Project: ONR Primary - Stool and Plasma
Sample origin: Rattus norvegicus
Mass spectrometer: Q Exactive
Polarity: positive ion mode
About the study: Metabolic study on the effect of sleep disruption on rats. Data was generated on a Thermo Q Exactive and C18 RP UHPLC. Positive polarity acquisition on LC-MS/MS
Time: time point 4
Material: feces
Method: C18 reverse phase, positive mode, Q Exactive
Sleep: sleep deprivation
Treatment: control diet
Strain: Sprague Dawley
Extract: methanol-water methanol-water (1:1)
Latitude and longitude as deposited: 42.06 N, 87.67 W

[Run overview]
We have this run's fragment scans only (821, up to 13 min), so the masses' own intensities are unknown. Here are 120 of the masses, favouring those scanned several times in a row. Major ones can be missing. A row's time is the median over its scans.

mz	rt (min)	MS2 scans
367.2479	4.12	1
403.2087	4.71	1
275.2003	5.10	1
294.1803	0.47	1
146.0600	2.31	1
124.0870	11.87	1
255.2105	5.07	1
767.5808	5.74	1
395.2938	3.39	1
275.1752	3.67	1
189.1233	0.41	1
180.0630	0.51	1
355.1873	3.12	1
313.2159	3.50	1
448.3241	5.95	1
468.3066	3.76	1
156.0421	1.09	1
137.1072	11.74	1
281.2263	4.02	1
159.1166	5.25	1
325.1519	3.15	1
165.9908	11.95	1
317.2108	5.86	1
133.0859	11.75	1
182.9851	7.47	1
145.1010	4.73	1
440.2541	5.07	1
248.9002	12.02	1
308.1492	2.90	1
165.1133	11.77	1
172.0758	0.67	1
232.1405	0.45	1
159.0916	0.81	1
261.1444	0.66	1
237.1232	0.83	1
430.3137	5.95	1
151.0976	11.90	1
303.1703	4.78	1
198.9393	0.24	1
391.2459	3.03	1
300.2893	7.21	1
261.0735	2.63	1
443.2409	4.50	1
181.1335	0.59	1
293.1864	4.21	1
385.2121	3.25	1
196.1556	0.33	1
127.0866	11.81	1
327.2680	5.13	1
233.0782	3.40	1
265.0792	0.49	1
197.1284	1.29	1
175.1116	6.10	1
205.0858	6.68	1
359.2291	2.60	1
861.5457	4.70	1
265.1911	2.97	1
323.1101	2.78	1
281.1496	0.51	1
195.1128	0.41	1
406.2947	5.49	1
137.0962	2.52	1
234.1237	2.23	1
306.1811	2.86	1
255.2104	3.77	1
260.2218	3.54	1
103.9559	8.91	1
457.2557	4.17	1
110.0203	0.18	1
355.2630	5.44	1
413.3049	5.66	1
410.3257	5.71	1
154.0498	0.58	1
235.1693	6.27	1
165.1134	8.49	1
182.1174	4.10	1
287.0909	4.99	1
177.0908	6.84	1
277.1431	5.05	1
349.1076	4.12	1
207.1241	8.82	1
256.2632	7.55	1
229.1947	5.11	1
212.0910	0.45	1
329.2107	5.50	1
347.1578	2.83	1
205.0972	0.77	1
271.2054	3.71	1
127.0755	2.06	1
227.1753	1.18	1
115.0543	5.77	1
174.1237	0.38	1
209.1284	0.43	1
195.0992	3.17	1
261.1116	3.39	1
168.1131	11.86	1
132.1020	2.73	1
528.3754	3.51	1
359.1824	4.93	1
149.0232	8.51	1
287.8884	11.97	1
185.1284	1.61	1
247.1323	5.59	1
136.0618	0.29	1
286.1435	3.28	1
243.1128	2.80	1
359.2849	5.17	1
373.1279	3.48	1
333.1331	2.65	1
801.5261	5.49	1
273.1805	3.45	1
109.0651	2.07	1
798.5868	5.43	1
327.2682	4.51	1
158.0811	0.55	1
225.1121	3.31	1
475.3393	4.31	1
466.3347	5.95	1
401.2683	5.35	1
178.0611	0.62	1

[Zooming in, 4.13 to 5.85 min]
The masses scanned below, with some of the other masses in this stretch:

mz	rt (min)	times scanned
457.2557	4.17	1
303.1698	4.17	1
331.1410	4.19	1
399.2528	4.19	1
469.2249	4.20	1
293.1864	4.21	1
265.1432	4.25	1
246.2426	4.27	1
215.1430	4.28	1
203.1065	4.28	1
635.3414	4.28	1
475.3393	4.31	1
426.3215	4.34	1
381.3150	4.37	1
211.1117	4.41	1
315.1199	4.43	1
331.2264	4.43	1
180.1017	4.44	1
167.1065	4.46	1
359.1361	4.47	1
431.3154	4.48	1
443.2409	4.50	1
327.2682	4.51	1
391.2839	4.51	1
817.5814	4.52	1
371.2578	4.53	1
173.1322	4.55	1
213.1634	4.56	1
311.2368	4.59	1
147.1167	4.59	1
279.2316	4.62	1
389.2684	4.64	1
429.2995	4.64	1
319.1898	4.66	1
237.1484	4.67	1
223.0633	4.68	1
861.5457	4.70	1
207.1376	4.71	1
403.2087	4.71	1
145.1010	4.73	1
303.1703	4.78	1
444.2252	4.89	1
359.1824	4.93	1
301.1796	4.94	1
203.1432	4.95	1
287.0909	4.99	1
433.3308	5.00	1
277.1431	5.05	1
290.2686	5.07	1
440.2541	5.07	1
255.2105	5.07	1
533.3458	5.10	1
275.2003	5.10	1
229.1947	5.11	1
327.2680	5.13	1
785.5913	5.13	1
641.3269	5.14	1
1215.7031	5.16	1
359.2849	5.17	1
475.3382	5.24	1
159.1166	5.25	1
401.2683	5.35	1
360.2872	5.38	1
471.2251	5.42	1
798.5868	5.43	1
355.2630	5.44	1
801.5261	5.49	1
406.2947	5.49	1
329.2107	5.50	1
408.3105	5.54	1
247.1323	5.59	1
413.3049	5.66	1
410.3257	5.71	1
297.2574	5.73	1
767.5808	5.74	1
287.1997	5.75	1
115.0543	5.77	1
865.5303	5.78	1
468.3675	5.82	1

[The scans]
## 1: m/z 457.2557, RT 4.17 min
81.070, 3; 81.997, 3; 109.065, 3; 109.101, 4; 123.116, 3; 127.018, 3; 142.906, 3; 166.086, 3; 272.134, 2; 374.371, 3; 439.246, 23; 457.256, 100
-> Precursor loses H2O to 439.246. Ion formula probably C25H38NaO6+.
Ranked candidates for C25H38O6 [M+Na]+: CC(=CC(O)C1OC(=O)C=C1C)CCC1C(C)(O)CC2OC(O)C3(C)CCCC1(C)C23: 0.17; not listed: 0.83

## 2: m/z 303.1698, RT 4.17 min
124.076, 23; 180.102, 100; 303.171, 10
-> Ion formula probably C17H23N2O3+.

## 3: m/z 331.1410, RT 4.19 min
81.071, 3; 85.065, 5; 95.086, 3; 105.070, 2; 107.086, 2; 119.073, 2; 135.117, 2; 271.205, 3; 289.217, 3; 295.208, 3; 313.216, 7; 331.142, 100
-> Ion formula probably C16H24KN2O3+. Another ion of the same compound would help confirm this.

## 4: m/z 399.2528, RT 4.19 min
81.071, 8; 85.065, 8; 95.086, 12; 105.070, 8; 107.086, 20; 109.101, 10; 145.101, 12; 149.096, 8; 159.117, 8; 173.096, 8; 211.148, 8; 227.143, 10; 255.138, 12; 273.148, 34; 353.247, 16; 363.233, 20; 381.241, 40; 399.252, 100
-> Precursor loses 2 H2O to 363.233. The ion is C25H35O4+. Likely class: Prenol lipids.

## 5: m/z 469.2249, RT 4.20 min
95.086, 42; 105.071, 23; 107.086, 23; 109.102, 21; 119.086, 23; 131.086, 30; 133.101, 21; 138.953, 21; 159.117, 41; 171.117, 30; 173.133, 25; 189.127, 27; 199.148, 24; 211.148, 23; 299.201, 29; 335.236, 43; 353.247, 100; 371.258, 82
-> Fragments with one fitting formula: 173.133 C13H17+, 171.117 C13H15+, 131.086 C10H11+, 107.086 C8H11+, 95.086 C7H11+. No formula scored well. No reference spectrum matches.

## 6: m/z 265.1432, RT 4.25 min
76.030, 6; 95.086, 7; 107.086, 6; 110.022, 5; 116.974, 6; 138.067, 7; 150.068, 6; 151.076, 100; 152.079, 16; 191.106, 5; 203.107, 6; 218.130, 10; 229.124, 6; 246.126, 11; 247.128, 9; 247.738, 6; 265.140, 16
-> [M+H]+ of C15H20O4; best candidate, uncertain: Gamma-CEHC, Cc1c(O)cc2c(c1C)OC(C)(CCC(=O)O)CC2.
Ranked candidates for C15H20O4 [M+H]+: Gamma-CEHC, Cc1c(O)cc2c(c1C)OC(C)(CCC(=O)O)CC2: 0.54; Cc1cc2c(c(C)c1O)CC(CC(=O)O)C(C)(C)O2: 0.05; Cc1cc2c(c(C)c1O)CCC(C)(CCC(=O)O)O2: 0.04; Cc1cc(O)c(C)c2c1OC(C)(CCC(=O)O)CC2: 0.03; not listed: 0.34

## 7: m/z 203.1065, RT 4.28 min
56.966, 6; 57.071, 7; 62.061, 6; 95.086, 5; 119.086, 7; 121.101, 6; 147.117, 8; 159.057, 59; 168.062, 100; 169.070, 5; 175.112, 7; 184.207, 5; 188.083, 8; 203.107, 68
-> Ion formula probably C13H15O2+. The call may need more than this one scan.

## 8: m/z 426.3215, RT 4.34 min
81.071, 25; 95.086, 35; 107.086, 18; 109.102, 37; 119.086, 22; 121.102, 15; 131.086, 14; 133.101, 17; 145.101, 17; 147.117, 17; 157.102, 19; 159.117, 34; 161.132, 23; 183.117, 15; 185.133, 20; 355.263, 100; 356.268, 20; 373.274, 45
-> Ion C24H44NO5+, likely [M+NH4]+ of C24H40O5; structure open. Likely class: Steroids and steroid derivatives.

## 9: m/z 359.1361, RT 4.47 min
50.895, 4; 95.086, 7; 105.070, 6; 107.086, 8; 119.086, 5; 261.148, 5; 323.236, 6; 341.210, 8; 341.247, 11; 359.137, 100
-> The ion is C20H20N2NaO3+. Another ion of the same compound would help confirm this.

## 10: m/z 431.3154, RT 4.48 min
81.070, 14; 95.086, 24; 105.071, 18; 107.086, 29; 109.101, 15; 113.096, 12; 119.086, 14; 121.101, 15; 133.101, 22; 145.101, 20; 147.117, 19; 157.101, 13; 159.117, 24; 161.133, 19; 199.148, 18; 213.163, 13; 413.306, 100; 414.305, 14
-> The ion is C27H43O4+. Likely class: Steroids and steroid derivatives.

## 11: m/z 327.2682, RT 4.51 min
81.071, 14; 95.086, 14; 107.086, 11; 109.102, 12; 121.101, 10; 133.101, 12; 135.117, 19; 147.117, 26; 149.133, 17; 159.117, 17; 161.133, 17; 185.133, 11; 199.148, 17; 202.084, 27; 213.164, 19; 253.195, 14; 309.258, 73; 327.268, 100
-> The ion is C23H35O+. Likely class: Steroids and steroid derivatives.
Ranked candidates: CC(=O)C(C)C1CCC2C3CC=C4CC(O)CCC4(C)C3CCC12C as [M+H-H2O]+: 0.08; C#CC(C)C1CCC2C3CC=C4CC(O)CCC4(C)C3CCC12C as [M+H]+: 0.07; not listed: 0.85

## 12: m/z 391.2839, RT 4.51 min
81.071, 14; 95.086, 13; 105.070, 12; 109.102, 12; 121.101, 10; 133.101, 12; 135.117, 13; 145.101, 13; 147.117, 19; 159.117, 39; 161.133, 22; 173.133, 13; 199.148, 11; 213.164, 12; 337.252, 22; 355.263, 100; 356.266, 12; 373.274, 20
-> Ion C24H39O4+, likely [M+H]+ of C24H38O4; structure open. Likely class: Steroids and steroid derivatives.
Ranked candidates: CC(CCC(=O)O)C1CCC2C3CC(=O)C4CC(O)CCC4(C)C3CCC12C as [M+H]+: 0.16; 3beta,7beta-Dihydroxychol-5-en-24-oic Acid, CC(CCC(=O)O)C1CCC2C3C(O)C=C4CC(O)CCC4(C)C3CCC12C as [M+H]+: 0.06; Muricholic acid, CC(CCC(=O)O)C1CCC2C3C(O)C(O)C4CC(O)CCC4(C)C3CCC12C as [M+H-H2O]+: 0.04; 12alpha-hydroxy-3-oxo-5beta-cholan-24-oate, CC(CCC(=O)O)C1CCC2C3CCC4CC(=O)CCC4(C)C3CC(O)C12C as [M+H]+: 0.04; not listed: 0.70

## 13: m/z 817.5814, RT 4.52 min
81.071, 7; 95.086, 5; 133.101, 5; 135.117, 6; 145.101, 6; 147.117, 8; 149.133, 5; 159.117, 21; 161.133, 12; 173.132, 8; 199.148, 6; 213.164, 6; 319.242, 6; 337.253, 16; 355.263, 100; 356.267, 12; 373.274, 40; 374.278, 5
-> The ion is C48H81O10+. Likely class: Steroids and steroid derivatives.

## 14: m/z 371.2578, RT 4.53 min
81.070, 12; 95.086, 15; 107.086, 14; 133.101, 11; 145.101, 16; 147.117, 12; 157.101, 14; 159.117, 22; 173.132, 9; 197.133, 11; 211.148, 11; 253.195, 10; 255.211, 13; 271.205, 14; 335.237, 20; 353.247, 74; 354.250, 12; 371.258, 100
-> The ion is C24H35O3+. Likely class: Steroids and steroid derivatives.

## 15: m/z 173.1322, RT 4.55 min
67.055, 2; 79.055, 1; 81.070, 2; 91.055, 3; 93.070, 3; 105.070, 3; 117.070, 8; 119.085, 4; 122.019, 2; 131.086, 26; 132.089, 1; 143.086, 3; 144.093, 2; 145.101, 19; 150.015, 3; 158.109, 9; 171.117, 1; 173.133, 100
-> The ion is C13H17+. May be an in-source fragment.

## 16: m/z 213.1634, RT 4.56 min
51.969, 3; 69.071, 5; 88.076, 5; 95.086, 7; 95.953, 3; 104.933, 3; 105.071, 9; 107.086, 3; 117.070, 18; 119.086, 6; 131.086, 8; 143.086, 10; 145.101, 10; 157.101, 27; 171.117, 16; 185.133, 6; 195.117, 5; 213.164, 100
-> The ion is C16H21+. May be an in-source fragment.

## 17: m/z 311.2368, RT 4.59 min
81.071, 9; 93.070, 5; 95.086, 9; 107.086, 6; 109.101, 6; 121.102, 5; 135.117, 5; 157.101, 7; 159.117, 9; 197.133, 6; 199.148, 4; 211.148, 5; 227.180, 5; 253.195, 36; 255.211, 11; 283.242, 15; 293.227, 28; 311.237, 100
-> Ion formula probably C22H31O+.
Ranked candidates: CC(C=O)C1CCC2C3=CC=C4CC(O)CCC4(C)C3CCC21C as [M+H-H2O]+: 0.29; CC(C=O)C1CCC2C3C(O)C=C4CC(O)CCC4(C)C3CCC12C as [M+H-2H2O]+: 0.06; CC(C(=O)O)C1CCC2C3CCC4=CCC=CC4(C)C3CCC12C as [M+H-H2O]+: 0.06; not listed: 0.59

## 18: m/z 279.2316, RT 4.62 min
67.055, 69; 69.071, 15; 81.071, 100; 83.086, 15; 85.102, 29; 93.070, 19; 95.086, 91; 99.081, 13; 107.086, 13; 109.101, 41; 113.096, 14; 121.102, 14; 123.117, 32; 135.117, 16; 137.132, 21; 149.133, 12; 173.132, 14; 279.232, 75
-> The ion is C18H31O2+. Likely class: Fatty Acyls.

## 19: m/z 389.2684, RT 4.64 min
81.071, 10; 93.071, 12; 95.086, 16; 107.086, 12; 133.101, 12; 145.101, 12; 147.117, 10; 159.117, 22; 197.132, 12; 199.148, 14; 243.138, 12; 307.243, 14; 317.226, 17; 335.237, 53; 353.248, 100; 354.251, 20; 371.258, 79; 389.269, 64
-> The ion is C24H37O4+. Likely class: Steroids and steroid derivatives.

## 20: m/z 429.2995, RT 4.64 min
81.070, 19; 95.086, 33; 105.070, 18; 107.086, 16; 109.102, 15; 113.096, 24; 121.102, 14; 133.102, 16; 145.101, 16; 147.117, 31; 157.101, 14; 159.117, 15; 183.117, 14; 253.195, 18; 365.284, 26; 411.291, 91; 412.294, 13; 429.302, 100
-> The ion is C27H41O4+. Likely class: Steroids and steroid derivatives.

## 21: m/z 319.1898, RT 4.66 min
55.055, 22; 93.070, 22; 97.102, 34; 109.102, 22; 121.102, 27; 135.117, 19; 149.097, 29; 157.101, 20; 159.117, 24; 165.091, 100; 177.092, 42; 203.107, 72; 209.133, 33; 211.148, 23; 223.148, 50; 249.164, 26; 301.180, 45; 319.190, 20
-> Ion formula probably C19H27O4+.

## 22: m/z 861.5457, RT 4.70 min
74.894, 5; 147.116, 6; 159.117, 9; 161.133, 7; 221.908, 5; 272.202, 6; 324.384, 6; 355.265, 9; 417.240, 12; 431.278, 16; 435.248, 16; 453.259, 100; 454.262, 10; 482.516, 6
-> Fragments with one fitting formula: 161.133 C12H17+, 159.117 C12H15+. No formula scored well. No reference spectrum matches.

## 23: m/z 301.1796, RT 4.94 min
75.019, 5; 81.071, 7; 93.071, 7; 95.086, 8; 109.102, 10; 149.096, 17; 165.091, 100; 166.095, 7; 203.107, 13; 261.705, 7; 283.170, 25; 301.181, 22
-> Precursor ion composition C19H25O3+; no structure assigned.

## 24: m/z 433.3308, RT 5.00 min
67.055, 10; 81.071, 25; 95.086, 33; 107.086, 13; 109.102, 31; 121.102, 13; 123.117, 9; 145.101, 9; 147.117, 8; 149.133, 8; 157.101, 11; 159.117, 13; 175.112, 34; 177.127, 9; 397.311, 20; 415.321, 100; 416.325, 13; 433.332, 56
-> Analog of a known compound (CC(CCC(=O)O)C1CCC2C3CC(=O)C4CC(O)CCC4(C)C3CCC12C); mass difference +42.0470, +C3H6. Formula C27H44O4, [M+H]+. The formula is firmer than the structure.

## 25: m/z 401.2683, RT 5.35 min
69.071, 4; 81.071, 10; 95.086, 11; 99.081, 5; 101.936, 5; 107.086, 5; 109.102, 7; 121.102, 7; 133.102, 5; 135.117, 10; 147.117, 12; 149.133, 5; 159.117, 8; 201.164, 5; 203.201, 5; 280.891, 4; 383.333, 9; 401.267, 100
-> The ion is C25H37O4+.
Ranked candidates for C25H38O5 [M+H-H2O]+: 5-Alpha-Pregnane-3-Beta-Ol-Hemisuccinate, CC(=O)C1CCC2C3CCC4CC(OC(=O)CCC(=O)O)CCC4(C)C3CCC12C: 0.15; not listed: 0.85

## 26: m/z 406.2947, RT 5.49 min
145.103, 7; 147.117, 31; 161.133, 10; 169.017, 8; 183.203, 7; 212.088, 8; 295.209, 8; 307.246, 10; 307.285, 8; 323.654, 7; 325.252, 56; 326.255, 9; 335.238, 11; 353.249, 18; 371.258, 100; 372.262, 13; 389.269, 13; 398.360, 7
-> Precursor loses NH3 to 389.269, H2O + NH3 to 371.258. [M+NH4]+ of C24H36O4; best candidate, uncertain: 3,12-Diketocholanic acid, CC(CCC(=O)O)C1CCC2C3CCC4CC(=O)CCC4(C)C3CC(=O)C12C. Likely class: Steroids and steroid derivatives.
Ranked candidates for C24H36O4 [M+NH4]+: 3,12-Diketocholanic acid, CC(CCC(=O)O)C1CCC2C3CCC4CC(=O)CCC4(C)C3CC(=O)C12C: 0.69; 3,7-Diketocholanic acid, CC(CCC(=O)O)C1CCC2C3C(=O)CC4CC(=O)CCC4(C)C3CCC12C: 0.05; not listed: 0.26

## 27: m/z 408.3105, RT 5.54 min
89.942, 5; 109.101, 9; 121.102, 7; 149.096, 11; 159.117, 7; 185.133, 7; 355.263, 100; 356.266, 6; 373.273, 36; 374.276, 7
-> The ion is C24H42NO4+. Likely class: Steroids and steroid derivatives.

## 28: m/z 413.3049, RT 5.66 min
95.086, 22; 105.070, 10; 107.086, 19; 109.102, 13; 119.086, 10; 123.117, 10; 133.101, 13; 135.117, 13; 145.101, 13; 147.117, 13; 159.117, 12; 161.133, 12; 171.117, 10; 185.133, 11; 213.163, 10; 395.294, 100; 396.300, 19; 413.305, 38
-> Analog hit: trihydroxycholestanoic acid | CC(CCCC(C)C1CCC2C3C(O)CC4CC(O)CCC4(C)C3CC(O)C12C)C(=O)O | [M+H-2H2O]+ | delta -2.0157 | -H2. Ion formula C27H41O3+. The formula is firmer than the structure.

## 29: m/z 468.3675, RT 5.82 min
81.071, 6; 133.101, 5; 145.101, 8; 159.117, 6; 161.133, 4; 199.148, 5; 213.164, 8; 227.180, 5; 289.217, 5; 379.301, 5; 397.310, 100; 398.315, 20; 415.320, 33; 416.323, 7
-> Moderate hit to trihydroxycholestanoic acid, CC(CCCC(C)C1CCC2C3C(O)CC4CC(O)CCC4(C)C3CC(O)C12C)C(=O)O; C27H46O5 as [M+NH4]+. The formula is firmer than the structure. Belongs to Steroids and steroid derivatives.

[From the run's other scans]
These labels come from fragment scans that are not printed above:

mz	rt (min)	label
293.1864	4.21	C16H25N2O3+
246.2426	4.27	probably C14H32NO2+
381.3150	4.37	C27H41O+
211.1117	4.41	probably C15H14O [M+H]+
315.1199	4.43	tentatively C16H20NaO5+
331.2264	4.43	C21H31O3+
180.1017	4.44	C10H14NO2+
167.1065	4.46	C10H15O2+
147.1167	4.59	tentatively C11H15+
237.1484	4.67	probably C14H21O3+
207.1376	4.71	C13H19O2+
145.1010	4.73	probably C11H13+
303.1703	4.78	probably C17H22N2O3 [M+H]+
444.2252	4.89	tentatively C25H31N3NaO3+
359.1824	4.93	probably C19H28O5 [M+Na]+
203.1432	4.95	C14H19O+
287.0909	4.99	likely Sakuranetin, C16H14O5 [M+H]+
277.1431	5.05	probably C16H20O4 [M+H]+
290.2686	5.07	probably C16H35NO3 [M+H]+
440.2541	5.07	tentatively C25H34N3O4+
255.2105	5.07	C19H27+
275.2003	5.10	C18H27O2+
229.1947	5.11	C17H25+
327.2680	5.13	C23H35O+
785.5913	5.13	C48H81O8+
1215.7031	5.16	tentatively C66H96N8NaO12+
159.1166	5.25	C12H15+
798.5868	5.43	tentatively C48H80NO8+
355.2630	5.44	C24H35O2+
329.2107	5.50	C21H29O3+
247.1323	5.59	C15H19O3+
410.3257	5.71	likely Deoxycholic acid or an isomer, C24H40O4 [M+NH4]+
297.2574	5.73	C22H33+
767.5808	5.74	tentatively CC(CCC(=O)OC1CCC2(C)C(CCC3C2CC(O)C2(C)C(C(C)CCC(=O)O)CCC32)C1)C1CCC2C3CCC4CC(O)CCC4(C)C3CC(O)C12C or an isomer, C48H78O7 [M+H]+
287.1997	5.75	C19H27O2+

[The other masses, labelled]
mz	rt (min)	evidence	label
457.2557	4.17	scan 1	tentatively C25H38NaO6+
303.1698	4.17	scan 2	tentatively C17H23N2O3+
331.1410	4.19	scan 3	tentatively C16H24KN2O3+
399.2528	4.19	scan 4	C25H35O4+
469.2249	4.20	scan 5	unlabelled
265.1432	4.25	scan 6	tentatively Gamma-CEHC, C15H20O4 [M+H]+
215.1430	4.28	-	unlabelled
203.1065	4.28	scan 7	tentatively C13H15O2+
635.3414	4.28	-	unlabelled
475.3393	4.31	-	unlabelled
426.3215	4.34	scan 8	probably C24H40O5 [M+NH4]+
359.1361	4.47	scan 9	probably C20H20N2NaO3+
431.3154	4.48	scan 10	C27H43O4+
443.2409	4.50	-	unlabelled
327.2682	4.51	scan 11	C23H35O+
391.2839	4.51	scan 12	probably C24H38O4 [M+H]+
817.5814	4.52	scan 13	C48H81O10+
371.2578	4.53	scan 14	C24H35O3+
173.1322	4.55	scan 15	C13H17+
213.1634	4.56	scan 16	C16H21+
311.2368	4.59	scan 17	tentatively C22H31O+
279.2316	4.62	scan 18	C18H31O2+
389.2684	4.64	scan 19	C24H37O4+
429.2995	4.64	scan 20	C27H41O4+
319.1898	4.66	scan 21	tentatively C19H27O4+
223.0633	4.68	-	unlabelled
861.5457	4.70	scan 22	unlabelled
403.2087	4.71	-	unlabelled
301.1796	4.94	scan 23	C19H25O3+
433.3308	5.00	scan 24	probably C27H44O4 [M+H]+
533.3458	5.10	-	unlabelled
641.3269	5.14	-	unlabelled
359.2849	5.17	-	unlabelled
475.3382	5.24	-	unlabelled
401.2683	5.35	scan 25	C25H37O4+
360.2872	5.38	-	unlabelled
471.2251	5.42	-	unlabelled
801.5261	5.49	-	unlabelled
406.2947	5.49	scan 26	tentatively 3,12-Diketocholanic acid, C24H36O4 [M+NH4]+
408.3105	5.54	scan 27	C24H42NO4+
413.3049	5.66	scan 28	C27H41O3+
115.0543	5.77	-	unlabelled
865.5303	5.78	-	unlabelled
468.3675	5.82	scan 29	tentatively trihydroxycholestanoic acid or an isomer, C27H46O5 [M+NH4]+